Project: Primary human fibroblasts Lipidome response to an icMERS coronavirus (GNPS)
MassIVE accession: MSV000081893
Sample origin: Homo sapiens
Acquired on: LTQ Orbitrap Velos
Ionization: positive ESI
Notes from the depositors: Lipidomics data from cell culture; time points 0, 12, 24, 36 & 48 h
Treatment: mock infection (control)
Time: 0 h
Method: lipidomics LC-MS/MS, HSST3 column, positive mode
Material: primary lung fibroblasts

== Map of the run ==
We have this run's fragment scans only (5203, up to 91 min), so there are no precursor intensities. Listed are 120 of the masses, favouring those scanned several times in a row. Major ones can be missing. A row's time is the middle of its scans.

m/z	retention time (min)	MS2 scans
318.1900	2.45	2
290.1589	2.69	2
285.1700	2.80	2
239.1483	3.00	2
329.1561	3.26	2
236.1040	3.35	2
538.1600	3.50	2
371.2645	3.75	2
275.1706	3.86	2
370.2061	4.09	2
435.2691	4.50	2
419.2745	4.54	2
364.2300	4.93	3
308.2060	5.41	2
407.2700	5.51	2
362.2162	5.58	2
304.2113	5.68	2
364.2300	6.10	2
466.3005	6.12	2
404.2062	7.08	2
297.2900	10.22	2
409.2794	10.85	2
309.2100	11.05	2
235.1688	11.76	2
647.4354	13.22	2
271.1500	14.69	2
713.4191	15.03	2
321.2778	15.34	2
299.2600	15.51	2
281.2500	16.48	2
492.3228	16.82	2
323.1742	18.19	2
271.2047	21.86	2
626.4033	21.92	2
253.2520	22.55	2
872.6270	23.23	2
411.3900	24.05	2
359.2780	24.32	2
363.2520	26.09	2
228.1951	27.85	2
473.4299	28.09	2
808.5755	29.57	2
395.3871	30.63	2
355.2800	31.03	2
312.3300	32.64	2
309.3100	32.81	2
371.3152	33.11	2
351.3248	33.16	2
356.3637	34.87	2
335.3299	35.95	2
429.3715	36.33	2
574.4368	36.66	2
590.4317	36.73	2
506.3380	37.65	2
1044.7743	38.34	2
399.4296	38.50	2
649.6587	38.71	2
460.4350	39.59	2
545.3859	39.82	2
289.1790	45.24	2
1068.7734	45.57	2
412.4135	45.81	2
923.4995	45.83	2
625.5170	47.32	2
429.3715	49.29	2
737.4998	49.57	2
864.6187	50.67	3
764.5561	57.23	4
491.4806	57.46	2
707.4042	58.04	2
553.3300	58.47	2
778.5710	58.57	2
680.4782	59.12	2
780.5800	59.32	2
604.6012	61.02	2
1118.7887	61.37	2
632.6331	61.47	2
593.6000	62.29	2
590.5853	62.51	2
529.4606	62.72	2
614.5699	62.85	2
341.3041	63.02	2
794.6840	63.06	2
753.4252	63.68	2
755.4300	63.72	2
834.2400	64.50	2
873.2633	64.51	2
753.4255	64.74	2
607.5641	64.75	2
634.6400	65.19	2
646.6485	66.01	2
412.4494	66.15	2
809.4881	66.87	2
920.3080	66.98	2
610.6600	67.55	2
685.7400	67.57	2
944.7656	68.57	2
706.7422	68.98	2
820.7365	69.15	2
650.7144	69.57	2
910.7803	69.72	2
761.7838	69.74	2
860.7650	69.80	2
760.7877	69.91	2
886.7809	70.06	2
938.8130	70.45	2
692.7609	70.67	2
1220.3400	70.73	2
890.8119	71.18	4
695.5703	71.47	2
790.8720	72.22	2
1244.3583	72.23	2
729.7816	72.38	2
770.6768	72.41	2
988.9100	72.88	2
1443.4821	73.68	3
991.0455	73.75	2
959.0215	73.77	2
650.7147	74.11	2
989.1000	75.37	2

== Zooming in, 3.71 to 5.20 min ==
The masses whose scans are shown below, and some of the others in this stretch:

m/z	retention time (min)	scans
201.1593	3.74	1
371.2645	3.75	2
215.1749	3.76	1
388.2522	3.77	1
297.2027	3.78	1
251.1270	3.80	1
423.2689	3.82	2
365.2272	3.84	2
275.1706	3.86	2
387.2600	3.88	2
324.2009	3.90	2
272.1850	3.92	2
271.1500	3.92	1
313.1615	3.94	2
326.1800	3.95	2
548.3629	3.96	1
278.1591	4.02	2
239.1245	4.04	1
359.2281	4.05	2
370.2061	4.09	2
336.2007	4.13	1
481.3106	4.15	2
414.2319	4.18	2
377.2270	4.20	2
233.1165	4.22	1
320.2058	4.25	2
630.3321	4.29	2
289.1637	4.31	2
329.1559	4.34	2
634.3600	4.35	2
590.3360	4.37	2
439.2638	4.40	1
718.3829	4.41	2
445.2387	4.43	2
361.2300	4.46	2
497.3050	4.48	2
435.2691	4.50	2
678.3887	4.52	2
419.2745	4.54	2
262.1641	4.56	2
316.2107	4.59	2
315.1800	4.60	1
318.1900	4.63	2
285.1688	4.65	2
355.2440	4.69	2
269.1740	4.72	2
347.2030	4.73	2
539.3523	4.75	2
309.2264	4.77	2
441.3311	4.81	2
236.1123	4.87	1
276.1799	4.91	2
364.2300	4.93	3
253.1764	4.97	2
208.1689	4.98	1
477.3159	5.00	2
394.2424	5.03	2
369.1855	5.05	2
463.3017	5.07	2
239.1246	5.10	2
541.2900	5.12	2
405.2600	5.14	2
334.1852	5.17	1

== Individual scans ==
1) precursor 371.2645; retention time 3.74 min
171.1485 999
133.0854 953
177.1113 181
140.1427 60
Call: Small ions: 140.1427 C9H18N+. Candidate ion formulas, none certain: C18H35N4O4+, score 0.21. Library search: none.

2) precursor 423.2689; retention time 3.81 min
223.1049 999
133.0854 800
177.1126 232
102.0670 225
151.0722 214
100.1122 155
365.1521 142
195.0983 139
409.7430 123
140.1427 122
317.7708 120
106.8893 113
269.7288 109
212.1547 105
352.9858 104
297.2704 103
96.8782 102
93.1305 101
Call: Small ions: 140.1427 C9H18N+, 100.1122 C6H14N+. Candidate ion formulas, none certain: C19H39N2O8+, score 0.08. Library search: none.

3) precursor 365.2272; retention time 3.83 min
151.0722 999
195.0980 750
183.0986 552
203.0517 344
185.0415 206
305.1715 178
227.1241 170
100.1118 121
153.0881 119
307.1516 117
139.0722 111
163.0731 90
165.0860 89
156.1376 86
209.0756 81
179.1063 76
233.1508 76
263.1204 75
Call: Small ions: 100.1118 C6H14N+. No confident formula. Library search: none.

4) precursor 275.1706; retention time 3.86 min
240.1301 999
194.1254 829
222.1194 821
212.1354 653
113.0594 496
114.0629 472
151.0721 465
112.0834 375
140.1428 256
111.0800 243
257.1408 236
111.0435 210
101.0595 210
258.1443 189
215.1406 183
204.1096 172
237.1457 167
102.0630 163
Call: Losses from the precursor: NH3 to 258.1443. Small ions: 140.1428 C9H18N+. No confident formula. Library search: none.

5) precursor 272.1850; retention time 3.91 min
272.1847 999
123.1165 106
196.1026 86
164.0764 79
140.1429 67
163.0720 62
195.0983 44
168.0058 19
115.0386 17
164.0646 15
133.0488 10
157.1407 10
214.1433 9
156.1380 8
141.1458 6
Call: Tentative composition C14H26NO4+. This ion alone may not settle the call.

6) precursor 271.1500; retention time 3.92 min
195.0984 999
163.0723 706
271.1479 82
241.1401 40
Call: No confident formula. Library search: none.

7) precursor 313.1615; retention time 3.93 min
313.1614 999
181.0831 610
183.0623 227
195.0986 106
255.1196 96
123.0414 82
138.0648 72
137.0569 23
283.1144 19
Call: Ion C14H26NaO6+, likely [M+Na]+ of C14H26O6; structure open.
Fragment ions: 313.1614 precursor; 255.1196 C11H20NaO5+ (loss of C3H6O); 195.0986 C9H16NaO3+; 183.0623 C7H12NaO4+; 181.0831 C8H14NaO3+; 123.0414 C5H8NaO2+

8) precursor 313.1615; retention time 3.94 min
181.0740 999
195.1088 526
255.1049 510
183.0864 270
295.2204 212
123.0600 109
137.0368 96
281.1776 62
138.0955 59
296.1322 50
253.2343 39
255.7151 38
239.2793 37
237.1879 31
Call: Tentative composition C14H26NaO6+. This scan alone may not settle the call. Some main peaks are unassigned, so the spectrum may be mixed.

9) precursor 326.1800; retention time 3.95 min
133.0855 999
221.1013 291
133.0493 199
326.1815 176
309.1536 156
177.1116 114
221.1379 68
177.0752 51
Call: [M+NH4]+ of C13H24O8; best candidate, uncertain: 1,3,6,9,12,15,18-heptaoxacycloicosan-2-one, O=C1OCCOCCOCCOCCOCCOCCO1.
Fragment ions: 326.1815 precursor; 309.1536 C13H25O8+ (loss of NH3); 221.1379 C10H21O5+; 221.1013 C9H17O6+; 177.1116 C8H17O4+; 177.0752 C7H13O5+; 133.0855 C6H13O3+; 133.0493 C5H9O4+
Structure candidates for C13H24O8 [M+NH4]+, most likely first: 0.70 1,3,6,9,12,15,18-heptaoxacycloicosan-2-one, O=C1OCCOCCOCCOCCOCCOCCO1; 0.05 1,4,7,10,13,16-hexaoxacyclooctadecane-2-carboxylic acid, O=C(O)C1COCCOCCOCCOCCOCCO1; 0.25 none of these

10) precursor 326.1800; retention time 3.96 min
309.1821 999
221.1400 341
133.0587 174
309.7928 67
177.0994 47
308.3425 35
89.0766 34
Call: The ion is C13H28NO8+. This scan alone may not settle the call. Some main peaks are unassigned, so the spectrum may be mixed.

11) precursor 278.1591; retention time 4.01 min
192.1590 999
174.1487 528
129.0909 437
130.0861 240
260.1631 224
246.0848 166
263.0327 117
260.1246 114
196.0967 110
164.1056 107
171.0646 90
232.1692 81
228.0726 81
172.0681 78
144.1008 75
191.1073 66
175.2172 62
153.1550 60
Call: Losses from the precursor: C3H2O3 to 192.1590. Candidate ion formulas, none certain: C12H24NO6+, score 0.59. Under C12H24NO6+: peaks explained: 196.0967 C10H14NO3+, 192.1590 C9H22NO3+, 174.1487 C9H20NO2+, 164.1056 C10H14NO+, 144.1008 C7H14NO2+, 130.0861 C6H12NO2+, 129.0909 C7H13O2+. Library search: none.

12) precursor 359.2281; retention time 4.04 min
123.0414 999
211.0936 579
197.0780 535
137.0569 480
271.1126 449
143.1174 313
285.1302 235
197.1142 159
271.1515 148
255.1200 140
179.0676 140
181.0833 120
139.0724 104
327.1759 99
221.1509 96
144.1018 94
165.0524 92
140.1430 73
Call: Small ions: 144.1018 C7H14NO2+, 140.1430 C9H18N+. No confident formula. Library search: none.

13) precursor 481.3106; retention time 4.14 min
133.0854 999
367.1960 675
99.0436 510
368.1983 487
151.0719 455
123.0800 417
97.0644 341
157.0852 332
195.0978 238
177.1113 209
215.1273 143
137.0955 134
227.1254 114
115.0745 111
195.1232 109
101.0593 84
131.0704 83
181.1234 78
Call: Small ions: 131.0704 C6H11O3+. No confident formula. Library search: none.

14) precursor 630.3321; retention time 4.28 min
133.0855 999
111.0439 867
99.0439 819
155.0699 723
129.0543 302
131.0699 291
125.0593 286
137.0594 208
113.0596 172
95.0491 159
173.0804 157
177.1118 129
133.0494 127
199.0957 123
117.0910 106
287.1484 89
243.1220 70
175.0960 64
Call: Candidate ion formulas, none certain: C27H52NO15+, score 0.71. If right, neutral C27H48O15, [M+NH4]+. Under C27H52NO15+: assigned ions: 287.1484 C14H23O6+, 243.1220 C12H19O5+, 199.0957 C10H15O4+, 177.1118 C8H17O4+, 175.0960 C8H15O4+, 173.0804 C8H13O4+, 155.0699 C8H11O3+, 137.0594 C8H9O2+, 133.0855 C6H13O3+, 133.0494 C5H9O4+, 131.0699 C6H11O3+, 129.0543 C6H9O3+, 125.0593 C7H9O2+, 117.0910 C6H13O2+, 113.0596 C6H9O2+, 111.0439 C6H7O2+, 99.0439 C5H7O2+, 95.0491 C6H7O+. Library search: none.

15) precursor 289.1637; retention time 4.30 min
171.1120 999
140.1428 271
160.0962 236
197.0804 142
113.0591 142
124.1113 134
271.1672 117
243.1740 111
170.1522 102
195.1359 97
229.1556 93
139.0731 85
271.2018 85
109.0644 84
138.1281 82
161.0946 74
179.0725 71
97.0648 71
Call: Tentative composition C14H25O6+. This spectrum alone may not be enough to confirm it.

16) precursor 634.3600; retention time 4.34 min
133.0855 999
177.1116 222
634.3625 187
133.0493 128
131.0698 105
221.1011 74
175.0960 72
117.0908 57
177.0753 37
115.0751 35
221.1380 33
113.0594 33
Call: Ion C27H56NO15+, likely [M+NH4]+ of C27H52O15; structure open.
Fragment ions: 634.3625 precursor; 221.1011 C9H17O6+; 177.1116 C8H17O4+; 175.0960 C8H15O4+; 133.0855 C6H13O3+; 133.0493 C5H9O4+; 131.0698 C6H11O3+; 117.0908 C6H13O2+
Structure candidates for C27H52O15 [M+NH4]+, most likely first: 0.09 C=COCCOCCOCCOCCOCCOCCOCCOCCOCCOCCOCCOCCOC(=O)O (in silico); 0.03 CC(=O)OCCOCCOCCOCCOCCOCCOCCOCCOCCOCCOCCOCCC(=O)O; 0.03 C=COC(=O)OCCOCCOCCOCCOCCOCCOCCOCCOCCOCCOCCOCCO (in silico); 0.85 none of these

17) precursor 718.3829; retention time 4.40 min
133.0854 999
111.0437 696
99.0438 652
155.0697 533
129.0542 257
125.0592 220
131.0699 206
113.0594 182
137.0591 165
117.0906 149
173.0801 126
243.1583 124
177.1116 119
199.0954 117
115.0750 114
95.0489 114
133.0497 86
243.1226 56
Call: Ion C31H60NO17+, likely [M+NH4]+ of C31H56O17; structure open.
Fragment ions: 243.1583 C13H23O4+; 243.1226 C12H19O5+; 199.0954 C10H15O4+; 177.1116 C8H17O4+; 173.0801 C8H13O4+; 155.0697 C8H11O3+; 137.0591 C8H9O2+; 133.0854 C6H13O3+; 133.0497 C5H9O4+; 131.0699 C6H11O3+; 129.0542 C6H9O3+; 125.0592 C7H9O2+; 117.0906 C6H13O2+; 115.0750 C6H11O2+; 113.0594 C6H9O2+; 111.0437 C6H7O2+; 99.0438 C5H7O2+; 95.0489 C6H7O+

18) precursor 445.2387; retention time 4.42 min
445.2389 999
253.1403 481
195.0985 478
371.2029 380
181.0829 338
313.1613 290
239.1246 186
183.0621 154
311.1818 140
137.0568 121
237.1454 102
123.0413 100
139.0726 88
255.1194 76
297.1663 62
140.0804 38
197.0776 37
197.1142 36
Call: Tentative composition C20H38NaO9+.
Fragment ions: 445.2389 precursor; 371.2029 C17H32NaO7+ (loss of C3H6O2); 313.1613 C14H26NaO6+; 311.1818 C15H28NaO5+; 297.1663 C14H26NaO5+; 255.1194 C11H20NaO5+; 253.1403 C12H22NaO4+; 239.1246 C11H20NaO4+; 237.1454 C12H22NaO3+; 197.1142 C9H18NaO3+; 197.0776 C8H14NaO4+; 195.0985 C9H16NaO3+; 183.0621 C7H12NaO4+; 181.0829 C8H14NaO3+; 139.0726 C6H12NaO2+; 137.0568 C6H10NaO2+; 123.0413 C5H8NaO2+

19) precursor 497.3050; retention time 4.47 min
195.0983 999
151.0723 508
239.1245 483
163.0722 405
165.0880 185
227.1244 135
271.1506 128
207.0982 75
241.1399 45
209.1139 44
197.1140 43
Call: Candidate ion formulas, none certain: C25H46NaO8+, score 0.23. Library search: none.

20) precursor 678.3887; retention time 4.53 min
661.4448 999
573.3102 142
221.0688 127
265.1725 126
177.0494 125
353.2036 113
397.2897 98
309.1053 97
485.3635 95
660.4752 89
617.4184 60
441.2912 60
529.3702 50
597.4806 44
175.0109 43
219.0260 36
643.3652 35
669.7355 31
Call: The ion is C29H60NO16+. This scan alone may not settle the call. Some main peaks are unassigned, so the spectrum may be mixed.

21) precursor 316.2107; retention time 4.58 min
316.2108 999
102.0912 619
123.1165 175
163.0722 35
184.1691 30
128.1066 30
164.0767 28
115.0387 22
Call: Ion C16H30NO5+, likely [M+H]+ of C16H29NO5; structure open. Likely class: Fatty Acyls.
Fragment ions: 316.2108 precursor; 184.1691 C11H22NO+; 128.1066 C7H14NO+; 123.1165 C9H15+; 102.0912 C5H12NO+
Structure candidates for C16H29NO5 [M+H]+, most likely first: 0.11 COC(=O)CCC(=O)OCCN1C(C)(C)CC(O)CC1(C)C; 0.03 CC1(C)CC(OC(=O)CCCC(=O)O)CC(C)(C)N1CCO (in silico); 0.03 COC(=O)CCC(=O)OC1CC(C)(C)N(CCO)C(C)(C)C1 (in silico); 0.83 none of these

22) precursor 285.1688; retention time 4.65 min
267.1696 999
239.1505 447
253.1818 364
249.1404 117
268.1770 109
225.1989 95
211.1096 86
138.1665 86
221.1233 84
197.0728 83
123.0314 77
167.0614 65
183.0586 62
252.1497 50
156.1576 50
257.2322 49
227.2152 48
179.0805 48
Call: Tentative composition C15H25O5+. This scan alone may not settle the call. Some main peaks are unassigned, so the spectrum may be mixed.

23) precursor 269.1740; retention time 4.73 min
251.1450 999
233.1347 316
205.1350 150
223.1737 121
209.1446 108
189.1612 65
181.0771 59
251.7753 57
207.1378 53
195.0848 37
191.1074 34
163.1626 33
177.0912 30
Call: The ion is C15H25O4+. This scan alone may not settle the call. Some main peaks are unassigned, so the spectrum may be mixed.

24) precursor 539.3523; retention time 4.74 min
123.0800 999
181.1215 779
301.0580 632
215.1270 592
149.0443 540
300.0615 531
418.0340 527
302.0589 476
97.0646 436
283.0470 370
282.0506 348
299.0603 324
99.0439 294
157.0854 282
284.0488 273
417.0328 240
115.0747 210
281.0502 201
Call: Small ions: 99.0439 C5H7O2+, 97.0646 C6H9O+. No confident formula. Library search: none.

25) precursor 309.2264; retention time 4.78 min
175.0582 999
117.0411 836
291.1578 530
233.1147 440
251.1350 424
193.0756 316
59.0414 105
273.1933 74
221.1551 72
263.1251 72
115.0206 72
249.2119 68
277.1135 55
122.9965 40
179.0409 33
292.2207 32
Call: Tentative composition C15H33O6+. This scan alone may not settle the call. Some main peaks are unassigned, so the spectrum may be mixed.

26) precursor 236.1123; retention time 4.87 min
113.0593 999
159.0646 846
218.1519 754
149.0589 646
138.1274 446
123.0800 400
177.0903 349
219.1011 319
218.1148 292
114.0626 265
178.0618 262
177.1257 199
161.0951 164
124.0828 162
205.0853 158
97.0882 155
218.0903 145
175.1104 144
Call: Tentative composition C9H18NO6+. This scan alone may not settle the call.

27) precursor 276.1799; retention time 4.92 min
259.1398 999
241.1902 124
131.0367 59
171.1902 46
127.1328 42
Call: Candidate ion formulas, none certain: C13H26NO5+, score 0.15. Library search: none.

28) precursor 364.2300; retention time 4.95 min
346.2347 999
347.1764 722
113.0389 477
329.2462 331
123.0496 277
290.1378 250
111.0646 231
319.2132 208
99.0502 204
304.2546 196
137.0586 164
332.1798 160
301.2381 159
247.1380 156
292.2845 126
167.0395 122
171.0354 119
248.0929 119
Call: Small ions: 113.0389 C9H5+. No confident formula. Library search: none.

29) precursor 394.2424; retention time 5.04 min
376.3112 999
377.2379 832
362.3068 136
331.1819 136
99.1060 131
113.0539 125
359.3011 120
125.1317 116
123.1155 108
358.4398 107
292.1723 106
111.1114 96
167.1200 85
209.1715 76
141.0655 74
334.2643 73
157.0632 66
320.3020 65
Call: Small ions: 141.0655 C6H9N2O2+, 125.1317 C9H17+. No confident formula. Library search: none.

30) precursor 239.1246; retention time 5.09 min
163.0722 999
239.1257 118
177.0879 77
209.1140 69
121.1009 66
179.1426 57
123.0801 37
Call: Tentative composition C11H20NaO4+. This spectrum alone may not be enough to confirm it.
Fragment ions: 239.1257 precursor; 209.1140 C10H18NaO3+ (loss of CH2O); 177.0879 C9H14NaO2+ (loss of C2H6O2); 163.0722 C8H12NaO2+ (loss of C3H8O2); 121.1009 C9H13+

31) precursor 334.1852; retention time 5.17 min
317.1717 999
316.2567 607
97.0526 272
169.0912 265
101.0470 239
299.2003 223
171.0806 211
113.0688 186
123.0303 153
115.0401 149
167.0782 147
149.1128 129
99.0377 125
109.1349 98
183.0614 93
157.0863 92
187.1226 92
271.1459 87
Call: Small ions: 157.0863 C8H13O3+. No confident formula. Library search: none.

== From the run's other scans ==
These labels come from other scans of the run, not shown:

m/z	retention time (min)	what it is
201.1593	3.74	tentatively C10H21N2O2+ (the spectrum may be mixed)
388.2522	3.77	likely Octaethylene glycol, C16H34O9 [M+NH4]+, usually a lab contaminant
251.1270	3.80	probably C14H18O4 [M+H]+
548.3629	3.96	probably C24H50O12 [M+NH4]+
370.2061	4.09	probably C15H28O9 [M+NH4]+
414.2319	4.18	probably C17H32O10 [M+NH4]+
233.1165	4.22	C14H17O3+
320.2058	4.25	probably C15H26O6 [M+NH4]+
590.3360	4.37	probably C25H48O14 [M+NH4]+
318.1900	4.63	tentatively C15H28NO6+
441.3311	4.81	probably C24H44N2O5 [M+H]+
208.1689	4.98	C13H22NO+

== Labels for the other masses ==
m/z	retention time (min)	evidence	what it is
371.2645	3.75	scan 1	no label
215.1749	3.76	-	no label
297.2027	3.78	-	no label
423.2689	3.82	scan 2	no label
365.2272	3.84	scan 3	no label
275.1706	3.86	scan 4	no label
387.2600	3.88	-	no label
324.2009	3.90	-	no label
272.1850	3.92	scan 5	tentatively C14H26NO4+
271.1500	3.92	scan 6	no label
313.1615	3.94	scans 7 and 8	probably C14H26O6 [M+Na]+
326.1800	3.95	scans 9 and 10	tentatively 1,3,6,9,12,15,18-heptaoxacycloicosan-2-one, C13H24O8 [M+NH4]+, usually a lab contaminant
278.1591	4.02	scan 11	no label
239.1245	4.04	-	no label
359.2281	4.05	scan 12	no label
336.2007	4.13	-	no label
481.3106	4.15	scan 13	no label
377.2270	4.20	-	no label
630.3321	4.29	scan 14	no label
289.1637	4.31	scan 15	tentatively C14H25O6+
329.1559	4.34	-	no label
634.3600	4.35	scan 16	probably C27H52O15 [M+NH4]+
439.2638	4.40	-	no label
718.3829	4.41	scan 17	probably C31H56O17 [M+NH4]+
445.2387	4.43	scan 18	tentatively C20H38NaO9+
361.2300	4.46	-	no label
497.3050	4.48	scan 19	no label
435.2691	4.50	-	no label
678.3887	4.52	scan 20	probably C29H60NO16+ (the spectrum may be mixed)
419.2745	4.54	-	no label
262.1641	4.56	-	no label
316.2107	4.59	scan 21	probably C16H29NO5 [M+H]+
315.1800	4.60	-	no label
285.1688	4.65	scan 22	tentatively C15H25O5+ (the spectrum may be mixed)
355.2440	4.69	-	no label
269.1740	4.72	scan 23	probably C15H25O4+ (the spectrum may be mixed)
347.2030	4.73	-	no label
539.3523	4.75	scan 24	no label
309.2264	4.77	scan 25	tentatively C15H33O6+ (the spectrum may be mixed)
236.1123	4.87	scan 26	tentatively C9H18NO6+
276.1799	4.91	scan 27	no label
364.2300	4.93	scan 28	no label
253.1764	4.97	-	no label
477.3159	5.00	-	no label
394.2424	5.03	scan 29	no label
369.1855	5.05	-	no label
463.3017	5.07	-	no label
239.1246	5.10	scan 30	tentatively C11H20NaO4+
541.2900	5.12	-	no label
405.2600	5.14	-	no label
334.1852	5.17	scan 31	no label